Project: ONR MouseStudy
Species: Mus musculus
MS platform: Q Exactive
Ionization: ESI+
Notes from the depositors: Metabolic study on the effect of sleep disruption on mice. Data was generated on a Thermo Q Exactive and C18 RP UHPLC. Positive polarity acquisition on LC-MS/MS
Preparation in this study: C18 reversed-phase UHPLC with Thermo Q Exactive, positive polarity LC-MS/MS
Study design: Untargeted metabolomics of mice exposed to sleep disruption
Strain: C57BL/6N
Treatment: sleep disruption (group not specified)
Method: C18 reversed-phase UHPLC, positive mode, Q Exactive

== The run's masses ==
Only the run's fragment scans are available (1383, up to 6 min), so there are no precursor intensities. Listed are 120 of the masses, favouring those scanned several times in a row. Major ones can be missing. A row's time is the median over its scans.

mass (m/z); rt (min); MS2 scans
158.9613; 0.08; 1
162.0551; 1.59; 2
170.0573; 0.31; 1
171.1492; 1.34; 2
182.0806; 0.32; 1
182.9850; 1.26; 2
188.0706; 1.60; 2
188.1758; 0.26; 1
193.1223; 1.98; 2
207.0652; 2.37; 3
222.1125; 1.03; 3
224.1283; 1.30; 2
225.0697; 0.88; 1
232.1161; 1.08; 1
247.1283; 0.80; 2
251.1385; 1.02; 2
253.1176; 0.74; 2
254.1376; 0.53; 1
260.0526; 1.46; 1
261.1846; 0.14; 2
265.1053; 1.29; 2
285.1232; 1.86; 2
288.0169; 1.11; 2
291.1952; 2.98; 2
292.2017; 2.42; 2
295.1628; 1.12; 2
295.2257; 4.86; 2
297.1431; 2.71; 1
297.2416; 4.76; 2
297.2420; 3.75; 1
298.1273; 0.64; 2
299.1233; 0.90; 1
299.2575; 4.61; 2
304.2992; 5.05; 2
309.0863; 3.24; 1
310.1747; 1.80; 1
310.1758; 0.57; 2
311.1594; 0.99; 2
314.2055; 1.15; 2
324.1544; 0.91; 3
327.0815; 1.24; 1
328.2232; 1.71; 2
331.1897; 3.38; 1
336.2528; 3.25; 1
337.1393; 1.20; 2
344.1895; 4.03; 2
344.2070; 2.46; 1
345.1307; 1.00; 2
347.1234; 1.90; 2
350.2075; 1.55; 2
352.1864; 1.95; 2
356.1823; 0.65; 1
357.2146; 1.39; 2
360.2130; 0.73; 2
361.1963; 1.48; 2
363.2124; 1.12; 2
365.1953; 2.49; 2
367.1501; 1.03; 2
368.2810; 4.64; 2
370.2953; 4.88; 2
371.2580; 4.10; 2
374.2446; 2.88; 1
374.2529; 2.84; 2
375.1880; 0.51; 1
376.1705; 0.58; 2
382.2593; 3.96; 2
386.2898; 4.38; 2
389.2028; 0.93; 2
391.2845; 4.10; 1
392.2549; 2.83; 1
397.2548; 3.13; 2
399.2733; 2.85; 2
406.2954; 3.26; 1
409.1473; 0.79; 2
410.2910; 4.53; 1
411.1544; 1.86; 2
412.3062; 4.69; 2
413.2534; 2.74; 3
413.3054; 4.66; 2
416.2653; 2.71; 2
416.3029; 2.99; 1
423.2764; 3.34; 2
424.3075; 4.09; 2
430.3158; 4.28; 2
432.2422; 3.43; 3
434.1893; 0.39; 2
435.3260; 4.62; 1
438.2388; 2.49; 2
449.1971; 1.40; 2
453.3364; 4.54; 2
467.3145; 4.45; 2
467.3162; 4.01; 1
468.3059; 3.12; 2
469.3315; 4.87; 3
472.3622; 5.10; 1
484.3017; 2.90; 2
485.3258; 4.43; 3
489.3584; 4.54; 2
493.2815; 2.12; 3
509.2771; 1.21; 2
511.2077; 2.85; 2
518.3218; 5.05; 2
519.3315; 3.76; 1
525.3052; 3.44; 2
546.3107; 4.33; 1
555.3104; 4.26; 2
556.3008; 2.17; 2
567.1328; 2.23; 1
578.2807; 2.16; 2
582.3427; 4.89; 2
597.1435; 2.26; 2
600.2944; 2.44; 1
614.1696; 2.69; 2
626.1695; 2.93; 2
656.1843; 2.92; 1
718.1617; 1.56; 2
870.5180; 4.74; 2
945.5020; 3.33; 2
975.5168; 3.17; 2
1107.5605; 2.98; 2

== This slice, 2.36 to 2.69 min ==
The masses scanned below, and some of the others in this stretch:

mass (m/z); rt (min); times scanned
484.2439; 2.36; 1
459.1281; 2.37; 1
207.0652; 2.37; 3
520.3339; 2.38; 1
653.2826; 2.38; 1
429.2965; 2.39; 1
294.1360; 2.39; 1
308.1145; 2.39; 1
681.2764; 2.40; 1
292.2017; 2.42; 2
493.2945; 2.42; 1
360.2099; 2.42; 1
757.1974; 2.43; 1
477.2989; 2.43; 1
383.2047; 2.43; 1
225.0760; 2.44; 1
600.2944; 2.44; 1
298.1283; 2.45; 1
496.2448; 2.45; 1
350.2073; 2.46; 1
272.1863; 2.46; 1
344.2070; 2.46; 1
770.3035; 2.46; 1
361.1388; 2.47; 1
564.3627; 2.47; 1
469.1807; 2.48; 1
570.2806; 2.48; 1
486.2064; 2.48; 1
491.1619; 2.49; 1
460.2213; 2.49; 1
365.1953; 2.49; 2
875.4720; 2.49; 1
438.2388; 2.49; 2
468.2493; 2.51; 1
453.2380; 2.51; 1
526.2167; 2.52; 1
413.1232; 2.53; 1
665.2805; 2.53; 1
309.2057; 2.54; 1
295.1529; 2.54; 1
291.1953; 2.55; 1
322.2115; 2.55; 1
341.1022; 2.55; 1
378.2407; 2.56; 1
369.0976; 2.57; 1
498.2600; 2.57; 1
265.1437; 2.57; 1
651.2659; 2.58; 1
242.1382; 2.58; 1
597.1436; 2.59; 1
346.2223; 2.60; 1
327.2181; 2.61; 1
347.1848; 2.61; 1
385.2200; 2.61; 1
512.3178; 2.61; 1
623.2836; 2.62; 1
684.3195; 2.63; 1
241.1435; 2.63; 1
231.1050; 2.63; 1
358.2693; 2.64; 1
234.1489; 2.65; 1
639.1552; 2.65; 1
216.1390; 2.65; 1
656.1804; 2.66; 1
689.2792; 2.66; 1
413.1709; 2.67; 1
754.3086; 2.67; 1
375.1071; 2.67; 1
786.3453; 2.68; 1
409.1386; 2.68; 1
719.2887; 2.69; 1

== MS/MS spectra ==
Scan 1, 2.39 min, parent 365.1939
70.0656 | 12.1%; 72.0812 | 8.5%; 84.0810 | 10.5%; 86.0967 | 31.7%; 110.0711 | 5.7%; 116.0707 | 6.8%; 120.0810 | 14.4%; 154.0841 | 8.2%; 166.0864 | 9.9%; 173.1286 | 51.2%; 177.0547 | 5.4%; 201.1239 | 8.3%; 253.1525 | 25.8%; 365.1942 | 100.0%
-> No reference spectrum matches. Formula candidates: C16H25N6O4+, score 0.17. Small ions: 173.1286 C8H17N2O2+, 120.0810 C8H10N+, 116.0707 C5H10NO2+, 110.0711 C5H8N3+, 86.0967 C5H12N+, 84.0810 C5H10N+, 72.0812 C4H10N+, 70.0656 C4H8N+.

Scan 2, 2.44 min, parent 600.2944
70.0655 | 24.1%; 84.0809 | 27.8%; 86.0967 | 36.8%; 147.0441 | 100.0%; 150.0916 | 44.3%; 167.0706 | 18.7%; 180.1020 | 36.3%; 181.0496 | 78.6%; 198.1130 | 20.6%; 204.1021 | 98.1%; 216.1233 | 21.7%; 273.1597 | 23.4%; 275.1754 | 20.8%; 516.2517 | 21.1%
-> C31H42N3O9+; most likely C31H41N3O9 as [M+H]+. No structure assigned. A better scan would help confirm this. (p = 0.78).
Assigned peaks: 70.0655: C4H8N+; 84.0809: C5H10N+; 86.0967: C5H12N+; 147.0441: C9H7O2+; 150.0916: C9H12NO+; 167.0706: C9H11O3+; 180.1020: C10H14NO2+; 181.0496: C9H9O4+; 198.1130: C10H16NO3+; 204.1021: C12H14NO2+; 216.1233: C10H18NO4+; 273.1597: C16H21N2O2+; 275.1754: C16H23N2O2+; 516.2517: C30H34N3O5+
Candidates for C31H41N3O9 [M+H]+, with the chance of each: O=C(C=Cc1ccc(O)cc1)NCCCN(CCCCNCC(=O)C(O)C(O)C(O)CO)C(=O)C=Cc1ccc(O)cc1 (in silico) 0.10; not listed 0.90

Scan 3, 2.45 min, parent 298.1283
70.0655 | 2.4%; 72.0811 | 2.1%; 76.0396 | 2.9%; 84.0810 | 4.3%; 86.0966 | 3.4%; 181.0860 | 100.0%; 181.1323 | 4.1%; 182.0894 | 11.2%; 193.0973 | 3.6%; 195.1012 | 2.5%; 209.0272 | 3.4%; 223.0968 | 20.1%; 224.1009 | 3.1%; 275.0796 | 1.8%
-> Ion formula probably C14H20NO6+. (p = 0.75).
Assigned peaks: 84.0810: C5H10N+; 181.0860: C10H13O3+; 223.0968: C12H15O4+ (C2H5NO2 lost)

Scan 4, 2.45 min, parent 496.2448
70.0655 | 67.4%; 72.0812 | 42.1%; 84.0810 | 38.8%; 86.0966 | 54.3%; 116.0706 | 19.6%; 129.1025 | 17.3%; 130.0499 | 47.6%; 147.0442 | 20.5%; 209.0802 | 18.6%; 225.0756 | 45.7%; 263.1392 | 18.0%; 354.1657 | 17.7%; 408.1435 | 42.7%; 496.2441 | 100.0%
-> Ion formula probably C27H34N3O6+. (p = 0.57).
Assigned peaks: 70.0655: C4H8N+; 72.0812: C4H10N+; 84.0810: C5H10N+; 86.0966: C5H12N+; 116.0706: C5H10NO2+; 129.1025: C6H13N2O+; 130.0499: C5H8NO3+; 147.0442: C9H7O2+; 209.0802: C11H13O4+; 225.0756: C11H13O5+; 263.1392: C14H19N2O3+; 354.1657: C16H24N3O6+; 408.1435: C23H22NO6+ (C4H12N2 lost); 496.2441: C27H34N3O6+ precursor
Candidates for C27H33N3O6 [M+H]+, with the chance of each: COc1c2ccc(c1OC)Oc1cc(ccc1O)C=CC(=O)NCCCNCCCCNC(=O)C=C2 0.09; COc1cc2cc(OC)c1C=CC(=O)NCCCCNCCCNC(=O)C=Cc1ccc(O)c(c1)O2 0.05; COc1cc2ccc1Oc1cc(cc(OC)c1O)C=CC(=O)NCCCCNCCCNC(=O)C=C2 (in silico) 0.04; not listed 0.82

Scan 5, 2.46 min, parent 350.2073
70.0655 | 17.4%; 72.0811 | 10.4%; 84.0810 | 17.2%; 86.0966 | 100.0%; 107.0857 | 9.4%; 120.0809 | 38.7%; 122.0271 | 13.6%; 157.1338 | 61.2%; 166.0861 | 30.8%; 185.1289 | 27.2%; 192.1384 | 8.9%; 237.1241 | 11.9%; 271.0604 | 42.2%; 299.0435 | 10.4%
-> C18H28N3O4+; most likely C18H27N3O4 as [M+H]+. No structure assigned. (p = 0.94).
Assigned peaks: 70.0655: C4H8N+; 72.0811: C4H10N+; 84.0810: C5H10N+; 86.0966: C5H12N+; 107.0857: C8H11+; 120.0809: C8H10N+; 157.1338: C8H17N2O+; 166.0861: C9H12NO2+; 185.1289: C9H17N2O2+; 192.1384: C12H18NO+; 237.1241: C12H17N2O3+
Candidates for C18H27N3O4 [M+H]+, with the chance of each: Ala-Ile-Phe, CCC(C)C(NC(=O)C(C)N)C(=O)NC(Cc1ccccc1)C(=O)O 0.08; Leu-Ala-Phe, CC(C)CC(N)C(=O)NC(C)C(=O)NC(Cc1ccccc1)C(=O)O 0.05; not listed 0.87

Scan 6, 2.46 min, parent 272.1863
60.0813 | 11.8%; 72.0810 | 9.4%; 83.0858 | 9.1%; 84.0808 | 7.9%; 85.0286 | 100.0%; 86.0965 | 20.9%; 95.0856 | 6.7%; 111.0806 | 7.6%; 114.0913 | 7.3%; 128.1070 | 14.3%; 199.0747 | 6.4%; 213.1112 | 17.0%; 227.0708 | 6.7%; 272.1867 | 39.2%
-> Level 3: CAR 7:1 | C14H25NO4 | [M+H]+. Double-bond position and branching are not determined.
Assigned peaks: 60.0813: C3H10N+; 72.0810: C4H10N+; 83.0858: C6H11+; 84.0808: C5H10N+; 85.0286: C4H5O2+; 86.0965: C5H12N+; 95.0856: C7H11+; 111.0806: C7H11O+; 114.0913: C6H12NO+; 128.1070: C7H14NO+; 213.1112: C11H17O4+ (C3H9N lost); 272.1867: C14H26NO4+ precursor

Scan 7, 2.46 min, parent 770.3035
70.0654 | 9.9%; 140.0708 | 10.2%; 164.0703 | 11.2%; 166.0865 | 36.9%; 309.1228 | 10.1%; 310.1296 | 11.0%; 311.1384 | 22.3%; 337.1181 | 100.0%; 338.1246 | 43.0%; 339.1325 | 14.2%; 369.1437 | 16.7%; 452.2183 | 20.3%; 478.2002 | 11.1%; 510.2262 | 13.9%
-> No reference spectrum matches. No formula scored well. Small ions: 140.0708 C7H10NO2+, 70.0654 C4H8N+.

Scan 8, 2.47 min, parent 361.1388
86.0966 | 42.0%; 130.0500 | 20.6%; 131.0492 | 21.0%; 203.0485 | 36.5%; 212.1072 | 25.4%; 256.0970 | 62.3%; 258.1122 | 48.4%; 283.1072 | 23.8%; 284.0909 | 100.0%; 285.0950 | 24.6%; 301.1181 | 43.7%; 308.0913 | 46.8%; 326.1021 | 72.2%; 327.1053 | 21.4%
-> Ion formula probably C18H21N2O6+. This spectrum alone may not be enough to confirm it. (p = 0.63).
Assigned peaks: 86.0966: C5H12N+; 130.0500: C5H8NO3+; 131.0492: C9H7O+; 212.1072: C14H14NO+; 256.0970: C15H14NO3+; 258.1122: C15H16NO3+; 283.1072: C16H15N2O3+ (C2H6O3 lost); 284.0909: C16H14NO4+ (C2H7NO2 lost); 301.1181: C16H17N2O4+ (C2H4O2 lost); 308.0913: C18H14NO4+ (2 H2O + NH3 lost); 326.1021: C18H16NO5+ (H2O + NH3 lost)

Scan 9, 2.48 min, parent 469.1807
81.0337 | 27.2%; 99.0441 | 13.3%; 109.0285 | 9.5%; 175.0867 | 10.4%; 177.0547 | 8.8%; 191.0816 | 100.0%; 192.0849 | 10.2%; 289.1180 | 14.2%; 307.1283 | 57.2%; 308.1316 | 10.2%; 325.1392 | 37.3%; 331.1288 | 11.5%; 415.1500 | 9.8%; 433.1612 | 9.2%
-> Ion formula probably C21H29N2O10+. (p = 0.54).
Assigned peaks: 81.0337: C5H5O+; 99.0441: C5H7O2+; 109.0285: C6H5O2+; 175.0867: C10H11N2O+; 177.0547: C10H9O3+; 191.0816: C10H11N2O2+; 289.1180: C15H17N2O4+; 307.1283: C15H19N2O5+; 325.1392: C15H21N2O6+; 331.1288: C17H19N2O5+; 415.1500: C21H23N2O7+ (3 H2O lost); 433.1612: C21H25N2O8+ (2 H2O lost)

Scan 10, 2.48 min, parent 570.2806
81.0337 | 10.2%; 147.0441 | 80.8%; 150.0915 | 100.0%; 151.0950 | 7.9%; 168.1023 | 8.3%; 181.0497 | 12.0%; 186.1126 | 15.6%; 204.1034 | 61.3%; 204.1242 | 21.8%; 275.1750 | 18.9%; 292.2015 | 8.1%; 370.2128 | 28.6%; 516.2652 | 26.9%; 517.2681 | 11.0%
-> C30H40N3O8+; most likely C30H39N3O8 as [M+H]+. No structure assigned. (p = 0.72).
Assigned peaks: 81.0337: C5H5O+; 147.0441: C9H7O2+; 150.0915: C9H12NO+; 168.1023: C9H14NO2+; 181.0497: C9H9O4+; 186.1126: C9H16NO3+; 204.1242: C9H18NO4+; 275.1750: C16H23N2O2+; 292.2015: C16H26N3O2+; 370.2128: C21H28N3O3+

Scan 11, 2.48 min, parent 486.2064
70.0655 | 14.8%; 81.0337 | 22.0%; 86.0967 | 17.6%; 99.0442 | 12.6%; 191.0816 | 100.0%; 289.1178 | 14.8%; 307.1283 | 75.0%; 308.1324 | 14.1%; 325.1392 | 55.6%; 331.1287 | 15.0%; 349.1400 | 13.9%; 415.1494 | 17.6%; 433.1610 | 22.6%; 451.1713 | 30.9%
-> C21H32N3O10+; most likely C21H28N2O10 as [M+NH4]+. No structure assigned. (p = 0.74).
Assigned peaks: 70.0655: C4H8N+; 81.0337: C5H5O+; 86.0967: C5H12N+; 99.0442: C5H7O2+; 191.0816: C10H11N2O2+; 289.1178: C15H17N2O4+; 307.1283: C15H19N2O5+; 325.1392: C15H21N2O6+; 349.1400: C17H21N2O6+; 415.1494: C21H23N2O7+; 433.1610: C21H25N2O8+ (2 H2O + NH3 lost); 451.1713: C21H27N2O9+ (H2O + NH3 lost)

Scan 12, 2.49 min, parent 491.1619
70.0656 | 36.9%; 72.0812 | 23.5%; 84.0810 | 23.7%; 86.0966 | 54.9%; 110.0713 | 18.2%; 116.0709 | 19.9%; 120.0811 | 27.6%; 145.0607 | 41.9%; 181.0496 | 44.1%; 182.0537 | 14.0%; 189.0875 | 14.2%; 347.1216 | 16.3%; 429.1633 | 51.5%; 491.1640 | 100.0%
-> Comes out with scan 11, and the two masses fit one molecule, C21H28N2O10, as [M+NH4]+ there and [M+Na]+ here. So this ion is probably C21H28N2NaO10+.
Assigned peaks: 70.0656: C4H8N+; 72.0812: C4H10N+; 84.0810: C5H10N+; 86.0966: C5H12N+; 116.0709: C5H10NO2+; 120.0811: C8H10N+; 145.0607: C5H9N2O3+; 181.0496: C9H9O4+; 189.0875: C7H13N2O4+; 347.1216: C15H20N2NaO6+; 429.1633: C20H26N2NaO7+ (CH2O3 lost); 491.1640: C21H28N2NaO10+ precursor

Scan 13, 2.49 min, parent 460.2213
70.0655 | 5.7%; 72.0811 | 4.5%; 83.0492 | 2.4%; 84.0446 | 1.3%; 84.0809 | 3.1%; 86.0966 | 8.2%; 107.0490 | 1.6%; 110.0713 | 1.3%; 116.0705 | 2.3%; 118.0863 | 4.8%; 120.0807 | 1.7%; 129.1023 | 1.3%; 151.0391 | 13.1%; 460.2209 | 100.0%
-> C25H31N3NaO4+; most likely C25H31N3O4 as [M+Na]+. No structure assigned. Another ion of the same compound would help confirm this. (p = 0.83).
Assigned peaks: 70.0655: C4H8N+; 72.0811: C4H10N+; 83.0492: C5H7O+; 84.0446: C4H6NO+; 84.0809: C5H10N+; 86.0966: C5H12N+; 107.0490: C7H7O+; 110.0713: C5H8N3+; 116.0705: C5H10NO2+; 118.0863: C5H12NO2+; 120.0807: C8H10N+; 129.1023: C6H13N2O+; 151.0391: C8H7O3+; 460.2209: C25H31N3NaO4+ precursor

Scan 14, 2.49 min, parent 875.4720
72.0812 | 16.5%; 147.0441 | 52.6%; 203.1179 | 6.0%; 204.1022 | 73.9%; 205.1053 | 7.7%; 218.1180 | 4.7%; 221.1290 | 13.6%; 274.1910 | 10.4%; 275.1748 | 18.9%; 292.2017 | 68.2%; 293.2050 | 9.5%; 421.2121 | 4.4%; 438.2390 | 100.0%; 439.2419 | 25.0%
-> Comes out with scan 13, and together they fit one molecule, C25H31N3O4, as [M+Na]+ there and [2M+H]+ here. So this ion is probably C50H63N6O8+.
Assigned peaks: 72.0812: C4H10N+; 147.0441: C9H7O2+; 203.1179: C12H15N2O+; 204.1022: C12H14NO2+; 218.1180: C13H16NO2+; 221.1290: C12H17N2O2+; 274.1910: C16H24N3O+; 275.1748: C16H23N2O2+; 292.2017: C16H26N3O2+; 438.2390: C25H32N3O4+

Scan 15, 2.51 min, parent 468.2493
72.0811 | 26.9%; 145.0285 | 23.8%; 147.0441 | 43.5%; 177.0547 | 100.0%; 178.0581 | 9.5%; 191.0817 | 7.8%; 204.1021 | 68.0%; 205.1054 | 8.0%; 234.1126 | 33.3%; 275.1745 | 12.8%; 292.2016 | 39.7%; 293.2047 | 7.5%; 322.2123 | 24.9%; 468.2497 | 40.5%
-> [M+H]+ of C26H33N3O5; a weak lead is COc1cc(C=CC(=O)NCCCCNCCCNC(=O)C=Cc2ccc(O)cc2)ccc1O or something close to it. (p = 0.52).
Assigned peaks: 72.0811: C4H10N+; 145.0285: C9H5O2+; 147.0441: C9H7O2+; 177.0547: C10H9O3+; 191.0817: C10H11N2O2+; 204.1021: C12H14NO2+; 234.1126: C13H16NO3+; 275.1745: C16H23N2O2+; 292.2016: C16H26N3O2+; 322.2123: C17H28N3O3+; 468.2497: C26H34N3O5+ precursor
Candidates for C26H33N3O5 [M+H]+, with the chance of each: COc1cc(C=CC(=O)NCCCCNCCCNC(=O)C=Cc2ccc(O)cc2)ccc1O 0.04; COc1cc(C=CC(=O)NCCCN(CCCCN)C(=O)C=Cc2ccc(O)cc2)ccc1O 0.04; COc1cc(C=CC(=O)NCCCNCCCCNC(=O)C=Cc2ccc(O)cc2)ccc1O 0.03; COc1cc(C=CC(=O)N(CCCCN)CCCNC(=O)C=Cc2ccc(O)cc2)ccc1O 0.03; not listed 0.86

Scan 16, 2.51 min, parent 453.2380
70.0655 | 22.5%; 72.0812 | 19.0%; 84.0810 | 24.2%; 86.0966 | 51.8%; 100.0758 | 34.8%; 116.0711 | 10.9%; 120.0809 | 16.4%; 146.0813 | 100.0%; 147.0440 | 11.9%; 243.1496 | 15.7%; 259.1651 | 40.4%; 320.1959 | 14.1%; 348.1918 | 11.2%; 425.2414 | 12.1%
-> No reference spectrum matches. No formula scored well. Small ions: 146.0813 C6H12NO3+, 120.0809 C8H10N+, 116.0711 C5H10NO2+, 100.0758 C5H10NO+, 86.0966 C5H12N+, 84.0810 C5H10N+, 72.0812 C4H10N+, 70.0655 C4H8N+.

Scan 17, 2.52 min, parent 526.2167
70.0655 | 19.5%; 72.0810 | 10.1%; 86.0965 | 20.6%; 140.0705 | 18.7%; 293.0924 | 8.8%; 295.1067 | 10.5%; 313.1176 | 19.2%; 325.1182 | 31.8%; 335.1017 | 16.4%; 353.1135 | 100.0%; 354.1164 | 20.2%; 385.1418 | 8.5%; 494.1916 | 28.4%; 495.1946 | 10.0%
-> Ion formula probably C27H32N3O8+. (p = 0.53).
Assigned peaks: 70.0655: C4H8N+; 72.0810: C4H10N+; 86.0965: C5H12N+; 140.0705: C7H10NO2+; 293.0924: C17H13N2O3+; 295.1067: C17H15N2O3+; 313.1176: C17H17N2O4+; 325.1182: C18H17N2O4+; 335.1017: C19H15N2O4+; 353.1135: C19H17N2O5+; 385.1418: C25H21O4+; 494.1916: C26H28N3O7+ (CH4O lost)

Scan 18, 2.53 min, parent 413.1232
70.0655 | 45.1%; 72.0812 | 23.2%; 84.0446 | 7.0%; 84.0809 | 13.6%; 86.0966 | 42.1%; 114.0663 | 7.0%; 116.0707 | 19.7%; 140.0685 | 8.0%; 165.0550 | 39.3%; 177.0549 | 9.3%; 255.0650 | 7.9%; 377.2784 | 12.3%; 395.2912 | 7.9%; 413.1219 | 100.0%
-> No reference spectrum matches. Formula candidates: C15H21N6O6S+, score 0.09. Small ions: 116.0707 C5H10NO2+, 114.0663 C4H8N3O+, 86.0966 C5H12N+, 84.0809 C5H10N+, 84.0446 C4H6NO+, 72.0812 C4H10N+, 70.0655 C4H8N+.

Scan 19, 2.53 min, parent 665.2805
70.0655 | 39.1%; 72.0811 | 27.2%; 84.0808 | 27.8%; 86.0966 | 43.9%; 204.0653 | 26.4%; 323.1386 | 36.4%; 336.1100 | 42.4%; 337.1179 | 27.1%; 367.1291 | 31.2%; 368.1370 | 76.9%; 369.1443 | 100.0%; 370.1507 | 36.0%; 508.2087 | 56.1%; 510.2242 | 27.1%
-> C34H41N4O10+; most likely C34H40N4O10 as [M+H]+. No structure assigned. A better scan would help confirm this. (p = 0.71).
Assigned peaks: 70.0655: C4H8N+; 72.0811: C4H10N+; 84.0808: C5H10N+; 86.0966: C5H12N+; 204.0653: C11H10NO3+; 323.1386: C19H19N2O3+; 336.1100: C19H16N2O4+•; 337.1179: C19H17N2O4+; 367.1291: C20H19N2O5+; 368.1370: C20H20N2O5+•; 369.1443: C20H21N2O5+; 370.1507: C17H24NO8+; 508.2087: C27H30N3O7+; 510.2242: C27H32N3O7+

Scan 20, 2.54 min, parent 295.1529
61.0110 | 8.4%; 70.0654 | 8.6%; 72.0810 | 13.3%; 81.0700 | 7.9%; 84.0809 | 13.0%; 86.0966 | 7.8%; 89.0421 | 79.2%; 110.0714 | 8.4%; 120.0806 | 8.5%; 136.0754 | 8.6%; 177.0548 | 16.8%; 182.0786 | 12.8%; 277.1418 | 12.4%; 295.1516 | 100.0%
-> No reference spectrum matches. No formula scored well. Losses from the precursor: H2O to 277.1418. Small ions: 120.0806 C8H10N+, 110.0714 C5H8N3+, 86.0966 C5H12N+, 84.0809 C5H10N+, 81.0700 C6H9+, 72.0810 C4H10N+, 70.0654 C4H8N+.

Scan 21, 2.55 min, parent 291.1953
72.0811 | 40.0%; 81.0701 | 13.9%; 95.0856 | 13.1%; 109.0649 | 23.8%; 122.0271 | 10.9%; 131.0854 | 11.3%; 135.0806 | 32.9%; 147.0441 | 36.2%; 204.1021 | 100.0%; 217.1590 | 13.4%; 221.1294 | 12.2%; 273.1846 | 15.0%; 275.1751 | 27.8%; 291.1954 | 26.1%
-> Composition C18H27O3+; not identified further. (p = 1.00).
Assigned peaks: 81.0701: C6H9+; 95.0856: C7H11+; 109.0649: C7H9O+; 131.0854: C10H11+; 135.0806: C9H11O+; 147.0441: C9H7O2+; 217.1590: C15H21O+ (C3H6O2 lost); 273.1846: C18H25O2+ (H2O lost); 291.1954: C18H27O3+ precursor

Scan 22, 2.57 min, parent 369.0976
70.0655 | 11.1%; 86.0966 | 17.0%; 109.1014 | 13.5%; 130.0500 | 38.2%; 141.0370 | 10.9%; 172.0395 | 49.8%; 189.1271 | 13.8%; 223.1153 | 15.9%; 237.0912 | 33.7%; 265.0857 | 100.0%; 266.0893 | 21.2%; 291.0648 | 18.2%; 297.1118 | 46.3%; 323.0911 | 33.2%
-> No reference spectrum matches. No formula scored well. Losses from the precursor: CH2O2 to 323.0911. Small ions: 130.0500 C5H8NO3+, 109.1014 C8H13+, 86.0966 C5H12N+, 70.0655 C4H8N+.

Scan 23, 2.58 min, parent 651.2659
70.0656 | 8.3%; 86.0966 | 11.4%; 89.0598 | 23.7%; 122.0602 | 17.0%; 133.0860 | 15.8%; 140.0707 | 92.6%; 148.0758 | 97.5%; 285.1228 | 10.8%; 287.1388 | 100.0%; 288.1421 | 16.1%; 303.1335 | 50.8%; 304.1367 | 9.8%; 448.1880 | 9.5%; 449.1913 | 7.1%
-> Ion formula probably C33H39N4O10+. (p = 0.54).
Assigned peaks: 70.0656: C4H8N+; 86.0966: C5H12N+; 89.0598: C4H9O2+; 122.0602: C7H8NO+; 133.0860: C6H13O3+; 140.0707: C7H10NO2+; 148.0758: C9H10NO+; 285.1228: C16H17N2O3+; 287.1388: C16H19N2O3+; 303.1335: C16H19N2O4+; 448.1880: C25H26N3O5+; 449.1913: C22H29N2O8+

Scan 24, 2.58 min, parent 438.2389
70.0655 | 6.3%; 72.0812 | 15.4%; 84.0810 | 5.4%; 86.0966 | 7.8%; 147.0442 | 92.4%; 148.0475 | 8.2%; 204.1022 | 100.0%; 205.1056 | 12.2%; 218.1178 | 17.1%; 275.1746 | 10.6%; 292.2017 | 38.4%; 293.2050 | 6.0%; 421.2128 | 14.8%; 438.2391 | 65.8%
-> Comes out with scan 13, and the two masses fit one molecule, C25H31N3O4, as [M+Na]+ there and [M+H]+ here. The ion is then C25H32N3O4+.
Assigned peaks: 70.0655: C4H8N+; 72.0812: C4H10N+; 84.0810: C5H10N+; 86.0966: C5H12N+; 147.0442: C9H7O2+; 204.1022: C12H14NO2+; 218.1178: C13H16NO2+; 275.1746: C16H23N2O2+; 292.2017: C16H26N3O2+; 421.2128: C25H29N2O4+ (NH3 lost); 438.2391: C25H32N3O4+ precursor

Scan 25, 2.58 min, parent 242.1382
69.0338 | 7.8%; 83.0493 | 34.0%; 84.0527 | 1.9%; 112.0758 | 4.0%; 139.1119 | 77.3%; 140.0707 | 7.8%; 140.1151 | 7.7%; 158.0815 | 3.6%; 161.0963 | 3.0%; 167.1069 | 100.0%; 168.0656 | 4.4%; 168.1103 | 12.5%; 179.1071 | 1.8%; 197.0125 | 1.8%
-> Composition C12H20NO4+; not identified further. (p = 1.00).
Assigned peaks: 69.0338: C4H5O+; 83.0493: C5H7O+; 139.1119: C9H15O+; 140.0707: C7H10NO2+; 167.1069: C10H15O2+ (C2H5NO2 lost); 168.0656: C8H10NO3+ (C4H10O lost)

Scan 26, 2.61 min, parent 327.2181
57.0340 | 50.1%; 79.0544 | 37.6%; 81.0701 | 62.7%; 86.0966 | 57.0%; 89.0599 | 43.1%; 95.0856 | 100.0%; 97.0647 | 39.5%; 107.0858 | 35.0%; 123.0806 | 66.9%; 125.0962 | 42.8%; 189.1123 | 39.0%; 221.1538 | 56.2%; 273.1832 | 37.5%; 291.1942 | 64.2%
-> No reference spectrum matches. No formula scored well. Small ions: 125.0962 C8H13O+, 123.0806 C8H11O+, 107.0858 C8H11+, 95.0856 C7H11+, 89.0599 C4H9O2+, 86.0966 C5H12N+, 81.0701 C6H9+, 79.0544 C6H7+, 57.0340 C3H5O+.

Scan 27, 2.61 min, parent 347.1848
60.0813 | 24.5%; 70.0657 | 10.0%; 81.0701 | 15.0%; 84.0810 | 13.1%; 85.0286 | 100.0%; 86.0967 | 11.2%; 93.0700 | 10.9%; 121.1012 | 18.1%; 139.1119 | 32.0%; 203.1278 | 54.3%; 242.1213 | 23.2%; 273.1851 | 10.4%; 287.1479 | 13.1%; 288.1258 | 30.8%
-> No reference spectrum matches. No formula scored well. Losses from the precursor: C2H2O3 to 273.1851. Small ions: 139.1119 C9H15O+, 121.1012 C9H13+, 93.0700 C7H9+, 86.0967 C5H12N+, 85.0286 C4H5O2+, 84.0810 C5H10N+, 81.0701 C6H9+, 70.0657 C4H8N+, 60.0813 C3H10N+.

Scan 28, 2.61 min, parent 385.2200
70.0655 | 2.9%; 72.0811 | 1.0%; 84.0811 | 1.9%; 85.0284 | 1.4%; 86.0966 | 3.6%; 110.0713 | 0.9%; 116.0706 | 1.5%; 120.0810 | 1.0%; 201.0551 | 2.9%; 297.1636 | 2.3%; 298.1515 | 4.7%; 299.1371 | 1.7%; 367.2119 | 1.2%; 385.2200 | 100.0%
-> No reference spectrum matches. No formula scored well. Small ions: 120.0810 C8H10N+, 116.0706 C5H10NO2+, 110.0713 C5H8N3+, 86.0966 C5H12N+, 85.0284 C4H5O2+, 84.0811 C5H10N+, 72.0811 C4H10N+, 70.0655 C4H8N+.

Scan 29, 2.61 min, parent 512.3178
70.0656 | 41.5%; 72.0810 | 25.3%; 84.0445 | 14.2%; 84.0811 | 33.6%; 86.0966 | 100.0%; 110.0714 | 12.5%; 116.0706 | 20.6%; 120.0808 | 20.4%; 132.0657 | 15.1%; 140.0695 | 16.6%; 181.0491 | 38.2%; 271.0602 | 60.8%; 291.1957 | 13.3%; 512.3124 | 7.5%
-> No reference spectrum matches. No formula scored well. Small ions: 132.0657 C5H10NO3+, 120.0808 C8H10N+, 116.0706 C5H10NO2+, 86.0966 C5H12N+, 84.0811 C5H10N+, 84.0445 C4H6NO+, 72.0810 C4H10N+, 70.0656 C4H8N+.

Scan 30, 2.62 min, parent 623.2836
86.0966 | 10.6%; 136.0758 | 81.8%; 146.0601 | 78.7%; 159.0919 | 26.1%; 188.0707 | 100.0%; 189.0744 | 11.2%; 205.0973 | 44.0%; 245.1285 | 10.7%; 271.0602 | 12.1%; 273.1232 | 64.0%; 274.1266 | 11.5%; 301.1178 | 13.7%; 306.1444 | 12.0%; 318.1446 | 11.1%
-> Ion formula probably C31H39N6O8+. (p = 0.76).
Assigned peaks: 86.0966: C5H12N+; 136.0758: C8H10NO+; 146.0601: C9H8NO+; 159.0919: C10H11N2+; 188.0707: C11H10NO2+; 205.0973: C11H13N2O2+; 245.1285: C14H17N2O2+; 273.1232: C15H17N2O3+; 301.1178: C16H17N2O4+; 306.1444: C15H20N3O4+; 318.1446: C16H20N3O4+

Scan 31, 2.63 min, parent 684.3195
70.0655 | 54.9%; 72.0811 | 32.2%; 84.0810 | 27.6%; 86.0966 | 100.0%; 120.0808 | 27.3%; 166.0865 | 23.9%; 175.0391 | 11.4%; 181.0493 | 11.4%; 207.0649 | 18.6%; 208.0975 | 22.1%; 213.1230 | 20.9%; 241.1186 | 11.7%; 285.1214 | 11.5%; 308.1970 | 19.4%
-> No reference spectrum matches. Formula candidates: C28H50N3O16+, score 0.44. Small ions: 120.0808 C8H10N+, 86.0966 C5H12N+, 84.0810 C5H10N+, 72.0811 C4H10N+, 70.0655 C4H8N+.

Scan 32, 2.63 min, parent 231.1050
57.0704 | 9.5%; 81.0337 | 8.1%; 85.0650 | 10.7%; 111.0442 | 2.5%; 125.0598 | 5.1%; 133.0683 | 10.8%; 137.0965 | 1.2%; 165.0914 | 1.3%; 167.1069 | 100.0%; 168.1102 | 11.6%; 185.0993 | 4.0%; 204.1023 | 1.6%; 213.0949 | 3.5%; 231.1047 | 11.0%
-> Ion formula probably C11H19O3S+. (p = 0.83).
Assigned peaks: 57.0704: C4H9+; 81.0337: C5H5O+; 85.0650: C5H9O+; 125.0598: C7H9O2+; 133.0683: C6H13OS+ (C5H6O2 lost); 167.1069: C10H15O2+ (CH4OS lost); 185.0993: C10H17OS+ (CH2O2 lost); 231.1047: C11H19O3S+ precursor

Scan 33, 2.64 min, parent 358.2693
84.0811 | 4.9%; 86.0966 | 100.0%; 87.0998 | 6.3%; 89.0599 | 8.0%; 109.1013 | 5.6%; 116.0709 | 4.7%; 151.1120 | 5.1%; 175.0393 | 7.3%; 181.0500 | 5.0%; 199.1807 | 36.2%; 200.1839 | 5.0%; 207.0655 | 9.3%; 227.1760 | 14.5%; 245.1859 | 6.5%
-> C18H36N3O4+; most likely C18H35N3O4 as [M+H]+. No structure assigned. (p = 0.93).
Assigned peaks: 84.0811: C5H10N+; 86.0966: C5H12N+; 109.1013: C8H13+; 116.0709: C5H10NO2+; 151.1120: C10H15O+; 175.0393: C10H7O3+; 181.0500: C9H9O4+; 199.1807: C11H23N2O+; 227.1760: C12H23N2O2+; 245.1859: C12H25N2O3+
Candidates for C18H35N3O4 [M+H]+, with the chance of each: Leu-leu-leu, CC(C)CC(N)C(=O)NC(CC(C)C)C(=O)NC(CC(C)C)C(=O)O 0.15; Ile-Ile-Ile, CCC(C)C(N)C(=O)NC(C(=O)NC(C(=O)O)C(C)CC)C(C)CC 0.04; not listed 0.81

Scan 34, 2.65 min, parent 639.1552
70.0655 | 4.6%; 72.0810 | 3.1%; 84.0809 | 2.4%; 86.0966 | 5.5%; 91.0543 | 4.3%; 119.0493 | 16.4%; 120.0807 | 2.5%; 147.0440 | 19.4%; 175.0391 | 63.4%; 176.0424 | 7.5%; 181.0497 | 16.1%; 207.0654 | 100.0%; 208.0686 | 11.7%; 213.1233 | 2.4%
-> Composition C28H31O17+; not identified further. (p = 0.99).
Assigned peaks: 91.0543: C7H7+; 119.0493: C8H7O+; 147.0440: C9H7O2+; 175.0391: C10H7O3+; 181.0497: C9H9O4+; 207.0654: C11H11O4+

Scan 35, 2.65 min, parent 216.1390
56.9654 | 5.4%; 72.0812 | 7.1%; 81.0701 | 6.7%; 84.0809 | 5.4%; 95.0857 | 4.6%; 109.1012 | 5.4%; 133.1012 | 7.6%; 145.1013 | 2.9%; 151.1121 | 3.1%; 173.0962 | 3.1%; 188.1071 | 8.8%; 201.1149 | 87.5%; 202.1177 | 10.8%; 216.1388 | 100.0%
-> C14H18NO+; most likely C14H17NO as [M+H]+. No structure assigned. (p = 0.84).
Assigned peaks: 72.0812: C4H10N+; 81.0701: C6H9+; 84.0809: C5H10N+; 95.0857: C7H11+; 109.1012: C8H13+; 133.1012: C10H13+ (C4H5NO lost); 188.1071: C12H14NO+ (C2H4 lost); 201.1149: C13H15NO+•; 216.1388: C14H18NO+ precursor
Candidates for C14H17NO [M+H]+, with the chance of each: 6-methoxy-4a-methyl-1,2,3,4-tetrahydrocarbazole, COc1ccc2c(c1)C1(C)CCCCC1=N2 0.06; 7-methoxy-9-methyl-1,2,3,4-tetrahydrocarbazole, COc1ccc2c3c(n(C)c2c1)CCCC3 0.05; 8-methoxy-5-methyl-2,3,4,9-tetrahydro-1H-carbazole, COc1ccc(C)c2c3c([nH]c12)CCCC3 0.05; COc1cc2c3c(c1)c(C)c(C)n3CCC2 0.04; 8-methoxy-9-methyl-1,2,3,4-tetrahydrocarbazole, COc1cccc2c3c(n(C)c12)CCCC3 0.04; not listed 0.76

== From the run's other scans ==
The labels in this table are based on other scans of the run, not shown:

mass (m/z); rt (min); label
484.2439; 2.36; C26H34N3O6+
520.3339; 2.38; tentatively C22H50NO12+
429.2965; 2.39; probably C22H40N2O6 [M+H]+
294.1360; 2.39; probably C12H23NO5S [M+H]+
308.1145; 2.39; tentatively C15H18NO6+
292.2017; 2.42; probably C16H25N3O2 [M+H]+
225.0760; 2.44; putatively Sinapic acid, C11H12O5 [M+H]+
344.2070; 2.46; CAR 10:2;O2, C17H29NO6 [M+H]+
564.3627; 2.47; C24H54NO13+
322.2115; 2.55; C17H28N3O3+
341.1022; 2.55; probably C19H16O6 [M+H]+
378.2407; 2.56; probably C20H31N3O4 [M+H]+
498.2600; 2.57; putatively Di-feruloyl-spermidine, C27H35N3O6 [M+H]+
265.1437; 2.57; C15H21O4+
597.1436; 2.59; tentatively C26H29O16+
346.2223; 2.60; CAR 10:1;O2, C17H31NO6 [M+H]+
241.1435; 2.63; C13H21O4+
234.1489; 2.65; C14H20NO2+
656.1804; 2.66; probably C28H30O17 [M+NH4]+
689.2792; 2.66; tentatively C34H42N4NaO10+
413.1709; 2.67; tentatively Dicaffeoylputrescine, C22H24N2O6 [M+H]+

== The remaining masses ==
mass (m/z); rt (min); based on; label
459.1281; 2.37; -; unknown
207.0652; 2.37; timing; probably [M+H-H2O]+ of the molecule that gives 225.0760 (putatively Sinapic acid)
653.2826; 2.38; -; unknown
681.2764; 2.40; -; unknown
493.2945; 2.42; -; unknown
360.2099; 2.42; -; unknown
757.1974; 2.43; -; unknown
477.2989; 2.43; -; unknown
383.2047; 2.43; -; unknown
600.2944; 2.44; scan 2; probably C31H41N3O9 [M+H]+
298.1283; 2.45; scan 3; tentatively C14H20NO6+
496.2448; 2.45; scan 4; tentatively C27H34N3O6+
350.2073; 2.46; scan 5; probably C18H27N3O4 [M+H]+
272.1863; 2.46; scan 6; CAR 7:1, C14H25NO4 [M+H]+
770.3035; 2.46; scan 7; unknown
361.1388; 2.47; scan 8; tentatively C18H21N2O6+
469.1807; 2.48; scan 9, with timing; probably [M+H]+ of the molecule that gives 486.2064 (C21H28N2O10)
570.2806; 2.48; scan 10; probably C30H39N3O8 [M+H]+
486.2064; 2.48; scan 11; probably C21H28N2O10 [M+NH4]+
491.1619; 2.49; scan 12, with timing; probably [M+Na]+ of the molecule that gives 486.2064 (C21H28N2O10)
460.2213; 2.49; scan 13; probably C25H31N3O4 [M+Na]+
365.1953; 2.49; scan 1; unknown
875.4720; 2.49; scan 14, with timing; probably [2M+H]+ of the molecule that gives 460.2213 (C25H31N3O4)
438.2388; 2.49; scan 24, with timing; probably [M+H]+ of the molecule that gives 460.2213 (C25H31N3O4)
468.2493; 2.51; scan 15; tentatively COc1cc(C=CC(=O)NCCCCNCCCNC(=O)C=Cc2ccc(O)cc2)ccc1O or an isomer, C26H33N3O5 [M+H]+
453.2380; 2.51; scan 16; unknown
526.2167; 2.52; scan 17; tentatively C27H32N3O8+
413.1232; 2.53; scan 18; unknown
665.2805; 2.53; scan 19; probably C34H40N4O10 [M+H]+
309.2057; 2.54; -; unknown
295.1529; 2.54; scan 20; unknown
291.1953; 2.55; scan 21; C18H27O3+
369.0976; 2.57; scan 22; unknown
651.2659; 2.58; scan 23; tentatively C33H39N4O10+
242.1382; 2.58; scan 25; C12H20NO4+
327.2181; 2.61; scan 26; unknown
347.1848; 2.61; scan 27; unknown
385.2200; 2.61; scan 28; unknown
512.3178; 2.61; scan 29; unknown
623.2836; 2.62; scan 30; tentatively C31H39N6O8+
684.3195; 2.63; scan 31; unknown
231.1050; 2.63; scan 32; tentatively C11H19O3S+
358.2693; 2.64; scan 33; probably C18H35N3O4 [M+H]+
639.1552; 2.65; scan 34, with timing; probably [M+H]+ of the molecule that gives 656.1804 (C28H30O17)
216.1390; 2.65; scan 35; probably C14H17NO [M+H]+
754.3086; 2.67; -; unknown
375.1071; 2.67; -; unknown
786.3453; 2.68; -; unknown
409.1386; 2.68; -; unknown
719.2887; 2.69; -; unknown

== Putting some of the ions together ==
- At 2.44 min, 2 masses probably come from one molecule, putatively Sinapic acid (C11H12O5): 225.0760 [M+H]+ and 207.0652 [M+H-H2O]+.
- At 2.48 min, 3 masses probably come from one molecule, C21H28N2O10: 486.2064 [M+NH4]+, 469.1807 [M+H]+ and 491.1619 [M+Na]+.
- At 2.49 min, 3 masses probably come from one molecule, C25H31N3O4: 460.2213 [M+Na]+, 438.2388 [M+H]+ and 875.4720 [2M+H]+.
- At 2.66 min, 2 masses probably come from one molecule, C28H30O17: 656.1804 [M+NH4]+ and 639.1552 [M+H]+.